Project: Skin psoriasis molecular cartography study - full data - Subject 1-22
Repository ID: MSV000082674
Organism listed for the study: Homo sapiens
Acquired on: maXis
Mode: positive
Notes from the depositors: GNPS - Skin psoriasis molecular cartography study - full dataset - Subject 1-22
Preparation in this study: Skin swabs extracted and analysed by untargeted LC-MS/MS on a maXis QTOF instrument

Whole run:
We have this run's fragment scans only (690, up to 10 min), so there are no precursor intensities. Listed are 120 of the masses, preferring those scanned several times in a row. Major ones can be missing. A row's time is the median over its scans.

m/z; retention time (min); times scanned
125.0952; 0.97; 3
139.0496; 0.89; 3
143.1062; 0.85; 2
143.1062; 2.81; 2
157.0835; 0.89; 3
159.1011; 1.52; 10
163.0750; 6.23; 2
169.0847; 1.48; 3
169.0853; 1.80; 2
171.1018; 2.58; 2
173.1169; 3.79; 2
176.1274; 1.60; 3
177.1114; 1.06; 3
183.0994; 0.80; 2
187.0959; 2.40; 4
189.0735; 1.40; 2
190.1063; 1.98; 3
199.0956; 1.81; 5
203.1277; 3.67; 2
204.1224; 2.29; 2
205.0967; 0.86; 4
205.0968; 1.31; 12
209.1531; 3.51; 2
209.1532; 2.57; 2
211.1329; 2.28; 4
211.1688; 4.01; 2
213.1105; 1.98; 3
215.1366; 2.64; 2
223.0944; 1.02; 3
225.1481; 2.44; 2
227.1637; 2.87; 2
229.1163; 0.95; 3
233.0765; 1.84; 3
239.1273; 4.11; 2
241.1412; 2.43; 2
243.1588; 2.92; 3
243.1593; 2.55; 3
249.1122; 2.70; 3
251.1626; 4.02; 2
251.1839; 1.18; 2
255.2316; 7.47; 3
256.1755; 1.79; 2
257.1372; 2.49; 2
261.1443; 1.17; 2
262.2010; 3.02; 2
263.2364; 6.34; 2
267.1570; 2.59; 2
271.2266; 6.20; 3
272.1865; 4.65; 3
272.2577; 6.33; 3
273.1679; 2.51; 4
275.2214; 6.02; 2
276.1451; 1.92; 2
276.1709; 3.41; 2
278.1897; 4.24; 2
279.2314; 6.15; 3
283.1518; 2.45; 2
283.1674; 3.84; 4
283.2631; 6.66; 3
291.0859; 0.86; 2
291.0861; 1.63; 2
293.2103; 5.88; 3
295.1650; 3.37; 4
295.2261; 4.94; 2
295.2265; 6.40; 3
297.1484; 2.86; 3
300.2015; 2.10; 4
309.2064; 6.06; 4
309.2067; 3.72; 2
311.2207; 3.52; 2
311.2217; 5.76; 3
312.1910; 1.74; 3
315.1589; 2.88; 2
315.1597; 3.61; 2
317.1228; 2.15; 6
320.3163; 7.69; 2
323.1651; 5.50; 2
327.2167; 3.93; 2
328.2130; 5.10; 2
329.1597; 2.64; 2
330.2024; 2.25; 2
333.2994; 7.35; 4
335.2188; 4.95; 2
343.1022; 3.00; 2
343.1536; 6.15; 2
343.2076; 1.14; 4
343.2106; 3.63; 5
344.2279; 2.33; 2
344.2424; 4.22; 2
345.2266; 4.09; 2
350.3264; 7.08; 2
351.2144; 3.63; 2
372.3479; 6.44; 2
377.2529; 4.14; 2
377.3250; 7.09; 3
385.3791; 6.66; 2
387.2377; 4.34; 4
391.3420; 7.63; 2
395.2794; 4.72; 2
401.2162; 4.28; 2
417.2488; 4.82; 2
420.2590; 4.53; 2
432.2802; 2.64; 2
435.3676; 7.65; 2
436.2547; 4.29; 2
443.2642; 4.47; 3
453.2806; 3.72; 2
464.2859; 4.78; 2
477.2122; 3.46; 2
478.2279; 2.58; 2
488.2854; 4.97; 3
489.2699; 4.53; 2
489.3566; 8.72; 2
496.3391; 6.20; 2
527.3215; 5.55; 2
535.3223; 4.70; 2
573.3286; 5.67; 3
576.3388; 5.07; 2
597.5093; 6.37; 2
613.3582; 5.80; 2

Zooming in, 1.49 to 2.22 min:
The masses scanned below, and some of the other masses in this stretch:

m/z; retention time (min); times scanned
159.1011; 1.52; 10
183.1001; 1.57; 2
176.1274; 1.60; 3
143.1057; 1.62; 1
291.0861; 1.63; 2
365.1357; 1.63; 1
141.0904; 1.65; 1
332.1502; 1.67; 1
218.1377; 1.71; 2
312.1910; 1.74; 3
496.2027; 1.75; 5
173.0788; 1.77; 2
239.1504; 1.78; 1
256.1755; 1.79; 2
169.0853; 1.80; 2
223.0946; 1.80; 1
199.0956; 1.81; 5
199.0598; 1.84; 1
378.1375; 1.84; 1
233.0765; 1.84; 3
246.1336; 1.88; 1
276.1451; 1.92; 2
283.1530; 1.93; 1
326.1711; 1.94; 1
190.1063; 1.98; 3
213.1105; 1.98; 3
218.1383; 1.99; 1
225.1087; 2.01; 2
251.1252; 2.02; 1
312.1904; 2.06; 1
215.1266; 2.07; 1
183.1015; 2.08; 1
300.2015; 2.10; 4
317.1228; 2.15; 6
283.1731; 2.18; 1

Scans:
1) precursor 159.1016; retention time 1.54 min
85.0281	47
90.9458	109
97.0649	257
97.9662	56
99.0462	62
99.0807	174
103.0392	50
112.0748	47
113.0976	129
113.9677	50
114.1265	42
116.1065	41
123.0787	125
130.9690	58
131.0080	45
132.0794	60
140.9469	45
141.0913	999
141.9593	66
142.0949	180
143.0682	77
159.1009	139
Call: Likely formula C8H14O3 ([M+H]+, ion C8H15O3+). A better scan would help confirm this. Estimated probability 0.90.
Annotated peaks: 159.1009 precursor | 141.0913 C8H13O2+ (loss of H2O) | 103.0392 C4H7O3+ (loss of C4H8) | 99.0807 C6H11O+ (loss of C2H4O2) | 97.0649 C6H9O+ (loss of C2H6O2) | 85.0281 C4H5O2+ (loss of C4H10O)

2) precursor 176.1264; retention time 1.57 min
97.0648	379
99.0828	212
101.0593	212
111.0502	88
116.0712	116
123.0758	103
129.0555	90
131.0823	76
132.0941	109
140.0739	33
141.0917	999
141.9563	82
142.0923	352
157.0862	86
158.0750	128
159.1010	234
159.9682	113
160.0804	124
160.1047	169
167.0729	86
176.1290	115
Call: Elutes with scan 1, and the two masses fit one molecule, C8H14O3, as [M+H]+ there and [M+NH4]+ here. Going by this scan only: Precursor loses NH3 to 159.1010. Small ions: 116.0712 C5H10NO2+.

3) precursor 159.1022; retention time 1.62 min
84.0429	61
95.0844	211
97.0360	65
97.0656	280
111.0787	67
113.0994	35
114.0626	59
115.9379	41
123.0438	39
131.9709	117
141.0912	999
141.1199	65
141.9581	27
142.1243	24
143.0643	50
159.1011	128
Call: Likely formula C8H14O3 ([M+H]+, ion C8H15O3+). A better scan would help confirm this. Estimated probability 0.85.
Annotated peaks: 159.1011 precursor | 141.0912 C8H13O2+ (loss of H2O) | 97.0656 C6H9O+ (loss of C2H6O2) | 95.0844 C7H11+ (loss of CH2O2 + H2O)

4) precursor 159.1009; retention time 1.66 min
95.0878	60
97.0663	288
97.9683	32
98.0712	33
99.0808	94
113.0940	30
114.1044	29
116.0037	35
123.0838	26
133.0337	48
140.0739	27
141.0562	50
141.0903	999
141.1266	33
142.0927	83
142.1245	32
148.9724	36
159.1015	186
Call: Likely formula C8H14O3 ([M+H]+, ion C8H15O3+). A better scan would help confirm this. Estimated probability 0.90.
Annotated peaks: 159.1015 precursor | 141.0903 C8H13O2+ (loss of H2O) | 99.0808 C6H11O+ (loss of C2H4O2)

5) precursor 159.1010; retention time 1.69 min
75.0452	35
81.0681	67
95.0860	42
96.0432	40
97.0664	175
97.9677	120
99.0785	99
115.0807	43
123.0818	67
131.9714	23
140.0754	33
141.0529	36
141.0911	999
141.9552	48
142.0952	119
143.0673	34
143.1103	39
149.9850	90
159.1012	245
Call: Likely formula C8H14O3 ([M+H]+, ion C8H15O3+). A better scan would help confirm this. Estimated probability 0.87.
Annotated peaks: 159.1012 precursor | 141.0911 C8H13O2+ (loss of H2O) | 95.0860 C7H11+ (loss of CH2O2 + H2O)

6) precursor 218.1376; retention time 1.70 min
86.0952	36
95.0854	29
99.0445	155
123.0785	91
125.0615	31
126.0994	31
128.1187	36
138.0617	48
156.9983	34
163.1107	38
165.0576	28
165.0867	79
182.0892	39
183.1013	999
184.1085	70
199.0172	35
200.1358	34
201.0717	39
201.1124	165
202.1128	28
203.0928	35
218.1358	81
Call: Likely formula C10H16O4 ([M+NH4]+, ion C10H20NO4+). A better scan would help confirm this. Estimated probability 0.91.
Annotated peaks: 201.1124 C10H17O4+ (loss of NH3) | 183.1013 C10H15O3+ (loss of H2O + NH3) | 99.0445 C5H7O2+
Candidates for C10H16O4 [M+NH4]+, with the chance of each: 6,9-dioxo-decanoic acid, CC(=O)CCC(=O)CCCCC(=O)O, p=0.06 | 2-[1-(carboxymethyl)cyclohexyl]acetic acid, O=C(O)CC1(CC(=O)O)CCCCC1, p=0.04 | CC12CCC3(C)C(C)(OOC3(C)O1)O2, p=0.03 | not listed, p=0.87

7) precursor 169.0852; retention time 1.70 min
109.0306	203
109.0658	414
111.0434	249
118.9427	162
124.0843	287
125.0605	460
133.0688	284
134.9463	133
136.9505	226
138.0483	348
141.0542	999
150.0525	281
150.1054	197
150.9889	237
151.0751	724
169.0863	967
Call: Likely formula C9H12O3 ([M+H]+, ion C9H13O3+). Estimated probability 0.72.
Annotated peaks: 169.0863 precursor | 151.0751 C9H11O2+ (loss of H2O) | 141.0542 C7H9O3+ (loss of C2H4) | 125.0605 C7H9O2+ (loss of C2H4O) | 111.0434 C6H7O2+ (loss of C3H6O) | 109.0658 C7H9O+ (loss of C2H4O2)
Candidates for C9H12O3 [M+H]+, with the chance of each: 5-ethoxy-2-methoxyphenol, CCOc1ccc(OC)c(O)c1, p=0.14 | 2-(4-methoxyphenoxy)ethanol, COc1ccc(OCCO)cc1, p=0.05 | 1-acetyl-4,4-dimethyl-3-oxabicyclo[3.1.0]hexan-2-one, CC(=O)C12CC1C(C)(C)OC2=O, p=0.03 | not listed, p=0.78

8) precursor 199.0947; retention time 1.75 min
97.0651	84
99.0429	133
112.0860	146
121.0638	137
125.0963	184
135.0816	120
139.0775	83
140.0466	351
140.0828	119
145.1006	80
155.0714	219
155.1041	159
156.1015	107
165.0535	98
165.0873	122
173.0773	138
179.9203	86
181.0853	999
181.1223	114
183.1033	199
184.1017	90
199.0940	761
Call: Precursor loses H2O to 181.0853, CO2 to 155.1041.

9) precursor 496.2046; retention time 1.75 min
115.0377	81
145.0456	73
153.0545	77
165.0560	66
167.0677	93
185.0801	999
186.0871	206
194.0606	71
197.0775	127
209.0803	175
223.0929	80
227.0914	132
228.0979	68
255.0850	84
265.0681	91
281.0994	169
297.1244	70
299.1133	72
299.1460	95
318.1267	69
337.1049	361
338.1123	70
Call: Likely formula C20H30O13 ([M+NH4]+, ion C20H34NO13+). Estimated probability 0.86.
Annotated peaks: 299.1133 C14H19O7+ | 255.0850 C12H15O6+ | 227.0914 C11H15O5+ | 209.0803 C11H13O4+ | 194.0606 C13H8NO+ | 185.0801 C9H13O4+ | 153.0545 C8H9O3+ | 115.0377 C5H7O3+
Candidates for C20H30O13 [M+NH4]+, with the chance of each: COc1cc(OC2OC(COC3OCC(O)C(O)C3O)C(O)C(O)C2O)cc(OC)c1OC, p=0.11 | COc1cc(OC2OC(COC3OC(CO)C(O)C3O)C(O)C(O)C2O)cc(OC)c1OC, p=0.06 | Kelampayoside A, COc1cc(OC2OC(COC3OCC(O)(CO)C3O)C(O)C(O)C2O)cc(OC)c1OC, p=0.03 | not listed, p=0.80

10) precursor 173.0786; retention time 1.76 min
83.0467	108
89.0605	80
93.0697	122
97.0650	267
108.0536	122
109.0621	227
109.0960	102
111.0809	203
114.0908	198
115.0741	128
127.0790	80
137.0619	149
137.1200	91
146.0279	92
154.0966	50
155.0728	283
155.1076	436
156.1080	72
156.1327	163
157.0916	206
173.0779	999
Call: Precursor loses CH2O2 + H2O to 109.0621. Small ions: 89.0605 C4H9O2+. Possible markers: 89.0605 (polyethylene glycol unit).

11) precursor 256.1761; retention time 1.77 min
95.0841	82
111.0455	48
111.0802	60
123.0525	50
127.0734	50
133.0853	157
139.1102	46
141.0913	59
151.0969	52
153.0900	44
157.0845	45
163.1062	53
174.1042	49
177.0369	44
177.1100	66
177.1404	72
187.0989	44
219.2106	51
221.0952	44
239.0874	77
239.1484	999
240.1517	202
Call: [M+NH4]+ of C10H22O6, probably pentaethylene glycol, OCCOCCOCCOCCOCCO. A better scan would help confirm this. Estimated probability 0.76.
Annotated peaks: 239.1484 C10H23O6+ (loss of NH3) | 153.0900 C9H13O2+ | 151.0969 C6H15O4+ from *OCCOCCOCCO | 141.0913 C8H13O2+ | 133.0853 C6H13O3+ from *CCOCCOCCO | 111.0802 C7H11O+
Candidates for C10H22O6 [M+NH4]+, with the chance of each: pentaethylene glycol, OCCOCCOCCOCCOCCO, p=0.76 | not listed, p=0.24

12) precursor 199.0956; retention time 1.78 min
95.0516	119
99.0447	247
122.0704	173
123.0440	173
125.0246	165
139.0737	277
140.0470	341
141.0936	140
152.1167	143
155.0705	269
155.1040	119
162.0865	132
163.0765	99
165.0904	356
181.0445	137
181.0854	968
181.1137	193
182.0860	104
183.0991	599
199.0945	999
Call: Precursor loses H2O to 181.0854, C2H4O2 to 139.0737. Small ions: 99.0447 C5H7O2+.

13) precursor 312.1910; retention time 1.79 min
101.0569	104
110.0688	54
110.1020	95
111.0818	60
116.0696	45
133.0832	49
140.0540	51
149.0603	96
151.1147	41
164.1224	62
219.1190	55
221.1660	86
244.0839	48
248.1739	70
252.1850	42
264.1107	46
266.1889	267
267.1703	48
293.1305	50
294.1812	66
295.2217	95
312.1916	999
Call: Precursor loses H2O to 294.1812, CH3NO to 267.1703, CH2O2 + H2O to 248.1739. Small ions: 116.0696 C5H10NO2+.

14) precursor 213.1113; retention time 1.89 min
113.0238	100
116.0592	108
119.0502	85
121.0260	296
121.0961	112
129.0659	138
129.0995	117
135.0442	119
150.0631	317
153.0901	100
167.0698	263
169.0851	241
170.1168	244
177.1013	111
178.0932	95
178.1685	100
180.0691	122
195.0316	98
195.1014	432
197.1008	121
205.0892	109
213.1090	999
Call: Precursor loses H2O to 195.1014, C2H6O to 167.0698, C2H4O2 to 153.0901. Small ions: 121.0961 C4H13N2O2+, 113.0238 C5H5O3+.

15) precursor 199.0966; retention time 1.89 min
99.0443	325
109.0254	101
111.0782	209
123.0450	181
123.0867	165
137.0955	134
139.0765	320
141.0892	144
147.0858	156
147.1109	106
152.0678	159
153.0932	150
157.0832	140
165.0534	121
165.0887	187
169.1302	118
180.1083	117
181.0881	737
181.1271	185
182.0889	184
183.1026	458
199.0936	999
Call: Precursor loses C2H4O2 to 139.0765. Small ions: 139.0765 C8H11O2+, 123.0450 C7H7O2+.

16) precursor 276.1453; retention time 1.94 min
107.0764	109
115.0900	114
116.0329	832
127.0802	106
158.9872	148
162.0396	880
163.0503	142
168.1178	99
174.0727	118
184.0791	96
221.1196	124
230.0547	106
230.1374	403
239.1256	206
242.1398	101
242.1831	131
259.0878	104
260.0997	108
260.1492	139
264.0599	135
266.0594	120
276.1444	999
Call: Not annotated.

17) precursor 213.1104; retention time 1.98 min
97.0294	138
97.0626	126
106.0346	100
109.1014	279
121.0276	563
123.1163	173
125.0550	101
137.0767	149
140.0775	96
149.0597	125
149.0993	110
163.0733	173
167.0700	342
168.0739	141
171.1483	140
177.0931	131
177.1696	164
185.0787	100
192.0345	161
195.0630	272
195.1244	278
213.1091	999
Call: Precursor loses C2H4 to 185.0787. Small ions: 123.1163 C9H15+, 109.1014 C8H13+. Tentative formulas, best first: C11H17O4+, score 0.13.

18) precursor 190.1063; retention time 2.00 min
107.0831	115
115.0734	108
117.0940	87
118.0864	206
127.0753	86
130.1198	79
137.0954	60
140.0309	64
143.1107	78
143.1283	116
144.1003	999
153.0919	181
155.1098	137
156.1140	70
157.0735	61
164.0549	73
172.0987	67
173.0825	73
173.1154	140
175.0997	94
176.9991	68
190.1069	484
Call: Best ion formula, uncertain: C8H16NO4+.

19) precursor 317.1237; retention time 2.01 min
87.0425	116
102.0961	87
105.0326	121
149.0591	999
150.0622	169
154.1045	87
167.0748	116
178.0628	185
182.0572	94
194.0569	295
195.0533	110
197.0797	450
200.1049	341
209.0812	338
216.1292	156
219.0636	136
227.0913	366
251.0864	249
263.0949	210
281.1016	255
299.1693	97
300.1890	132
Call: Best ion formula, uncertain: C14H21O8+. A better scan would help confirm this. Estimated probability 0.73.
Annotated peaks: 281.1016 C14H17O6+ (loss of 2 H2O) | 227.0913 C11H15O5+ (loss of C3H6O3) | 219.0636 C12H11O4+ | 209.0812 C11H13O4+ | 197.0797 C10H13O4+ | 194.0569 C10H10O4+• | 178.0628 C10H10O3+• | 149.0591 C9H9O2+ | 105.0326 C7H5O+

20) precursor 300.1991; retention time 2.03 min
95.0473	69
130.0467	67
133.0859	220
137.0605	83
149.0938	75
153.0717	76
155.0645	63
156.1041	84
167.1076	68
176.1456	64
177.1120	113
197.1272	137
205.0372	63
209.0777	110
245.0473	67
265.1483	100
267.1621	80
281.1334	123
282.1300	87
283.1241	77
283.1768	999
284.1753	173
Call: Tentatively Hexaethylene glycol, OCCOCCOCCOCCOCCOCCO (C12H26O7, [M+NH4]+). A better scan would help confirm this. Estimated probability 0.56.
Annotated peaks: 283.1768 C12H27O7+ (loss of NH3) | 167.1076 C10H15O2+ | 137.0605 C8H9O2+ | 133.0859 C6H13O3+
Candidates for C12H26O7 [M+NH4]+, with the chance of each: Hexaethylene glycol, OCCOCCOCCOCCOCCOCCO, p=0.56 | not listed, p=0.44

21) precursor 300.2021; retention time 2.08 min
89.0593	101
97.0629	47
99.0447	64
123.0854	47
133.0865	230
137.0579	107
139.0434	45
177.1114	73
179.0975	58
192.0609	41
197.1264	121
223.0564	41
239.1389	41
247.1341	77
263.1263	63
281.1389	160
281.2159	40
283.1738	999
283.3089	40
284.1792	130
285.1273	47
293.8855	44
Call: [M+NH4]+ of C12H26O7, probably Hexaethylene glycol, OCCOCCOCCOCCOCCOCCO. Estimated probability 0.87. Class: Organooxygen compounds. A better scan would help confirm this.
Annotated peaks: 283.1738 C12H27O7+ (loss of NH3) | 133.0865 C6H13O3+ from *CCOCCOCCO | 99.0447 C5H7O2+ | 89.0593 C4H9O2+ from *CCOCCO
Candidates for C12H26O7 [M+NH4]+, with the chance of each: Hexaethylene glycol, OCCOCCOCCOCCOCCOCCO, p=0.87 | not listed, p=0.13

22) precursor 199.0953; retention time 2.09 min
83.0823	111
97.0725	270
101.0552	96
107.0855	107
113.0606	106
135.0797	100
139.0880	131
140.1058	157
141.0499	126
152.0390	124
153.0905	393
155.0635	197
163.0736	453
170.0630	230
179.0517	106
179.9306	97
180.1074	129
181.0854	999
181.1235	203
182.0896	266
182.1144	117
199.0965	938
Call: Best ion formula, uncertain: C10H15O4+.

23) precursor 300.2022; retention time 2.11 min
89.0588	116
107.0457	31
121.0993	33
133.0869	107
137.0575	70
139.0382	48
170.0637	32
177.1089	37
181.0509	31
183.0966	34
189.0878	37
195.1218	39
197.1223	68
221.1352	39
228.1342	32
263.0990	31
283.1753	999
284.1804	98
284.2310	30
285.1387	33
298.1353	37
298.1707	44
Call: Precursor loses NH3 to 283.1753. Small ions: 89.0588 C4H9O2+.

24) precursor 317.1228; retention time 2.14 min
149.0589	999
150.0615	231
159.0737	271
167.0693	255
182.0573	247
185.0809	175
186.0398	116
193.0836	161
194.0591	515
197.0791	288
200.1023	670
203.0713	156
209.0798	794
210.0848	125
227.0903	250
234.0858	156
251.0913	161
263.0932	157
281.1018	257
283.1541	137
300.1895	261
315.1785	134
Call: Best ion formula, uncertain: C14H21O8+. Estimated probability 0.60.
Annotated peaks: 281.1018 C14H17O6+ (loss of 2 H2O) | 263.0932 C14H15O5+ (loss of 3 H2O) | 251.0913 C13H15O5+ | 227.0903 C11H15O5+ (loss of C3H6O3) | 209.0798 C11H13O4+ | 203.0713 C12H11O3+ | 185.0809 C9H13O4+ | 182.0573 C9H10O4+• | 167.0693 C9H11O3+ | 149.0589 C9H9O2+

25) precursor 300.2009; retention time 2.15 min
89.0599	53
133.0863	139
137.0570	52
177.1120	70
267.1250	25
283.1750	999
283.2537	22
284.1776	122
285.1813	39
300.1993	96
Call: Best ion formula, uncertain: C12H30NO7+. This ion alone may not settle the call. Estimated probability 0.65.
Annotated peaks: 300.1993 precursor | 283.1750 C12H27O7+ (loss of NH3) | 133.0863 C6H13O3+ | 89.0599 C4H9O2+

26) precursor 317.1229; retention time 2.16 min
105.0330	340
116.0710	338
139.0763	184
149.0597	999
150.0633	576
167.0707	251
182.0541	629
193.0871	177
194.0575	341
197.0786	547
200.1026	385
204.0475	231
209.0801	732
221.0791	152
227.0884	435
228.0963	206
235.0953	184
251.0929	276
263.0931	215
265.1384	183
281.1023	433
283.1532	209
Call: Best ion formula, uncertain: C14H21O8+. May be an in-source fragment.

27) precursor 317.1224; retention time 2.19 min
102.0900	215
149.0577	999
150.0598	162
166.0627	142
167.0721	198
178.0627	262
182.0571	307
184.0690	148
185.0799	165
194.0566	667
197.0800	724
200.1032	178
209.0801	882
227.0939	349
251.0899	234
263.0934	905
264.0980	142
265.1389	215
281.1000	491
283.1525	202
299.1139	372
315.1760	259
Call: The ion is C14H21O8+. May be an in-source fragment.

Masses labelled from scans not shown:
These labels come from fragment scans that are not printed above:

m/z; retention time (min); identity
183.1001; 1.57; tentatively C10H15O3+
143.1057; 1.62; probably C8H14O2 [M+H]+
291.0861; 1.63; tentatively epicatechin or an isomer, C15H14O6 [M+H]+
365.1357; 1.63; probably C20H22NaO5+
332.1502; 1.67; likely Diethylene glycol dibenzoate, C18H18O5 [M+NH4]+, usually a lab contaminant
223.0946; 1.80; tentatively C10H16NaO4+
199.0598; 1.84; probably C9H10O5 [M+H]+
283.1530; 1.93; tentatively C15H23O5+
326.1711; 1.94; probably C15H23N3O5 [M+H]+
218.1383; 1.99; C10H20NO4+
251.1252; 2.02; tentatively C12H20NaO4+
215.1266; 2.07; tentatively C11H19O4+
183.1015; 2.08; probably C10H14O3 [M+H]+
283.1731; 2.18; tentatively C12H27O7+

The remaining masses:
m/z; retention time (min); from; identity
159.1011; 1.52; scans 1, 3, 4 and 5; probably C8H14O3 [M+H]+
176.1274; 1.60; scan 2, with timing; probably [M+NH4]+ of the molecule that gives 159.1011 (C8H14O3)
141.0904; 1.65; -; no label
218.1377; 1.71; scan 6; probably C10H16O4 [M+NH4]+
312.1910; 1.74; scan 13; no label
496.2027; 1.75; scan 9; probably C20H30O13 [M+NH4]+
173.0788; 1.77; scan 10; no label
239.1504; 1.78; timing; probably [M+H]+ of the molecule that gives 256.1755 (likely pentaethylene glycol), usually a lab contaminant
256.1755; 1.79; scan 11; likely pentaethylene glycol, C10H22O6 [M+NH4]+, usually a lab contaminant
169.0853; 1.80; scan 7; probably C9H12O3 [M+H]+
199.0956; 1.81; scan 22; tentatively C10H15O4+
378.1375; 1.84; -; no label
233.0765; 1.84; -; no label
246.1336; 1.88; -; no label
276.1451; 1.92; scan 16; no label
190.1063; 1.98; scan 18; tentatively C8H16NO4+
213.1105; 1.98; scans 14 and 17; no label
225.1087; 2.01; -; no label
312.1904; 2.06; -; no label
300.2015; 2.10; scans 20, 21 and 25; likely Hexaethylene glycol, C12H26O7 [M+NH4]+, usually a lab contaminant
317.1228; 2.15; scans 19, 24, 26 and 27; tentatively C14H21O8+

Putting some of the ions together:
- At 1.52 min, 2 masses probably come from one molecule, C8H14O3: 159.1011 [M+H]+ and 176.1274 [M+NH4]+.
- At 1.79 min, 2 masses probably come from one molecule, likely pentaethylene glycol (C10H22O6), usually a lab contaminant: 256.1755 [M+NH4]+ and 239.1504 [M+H]+.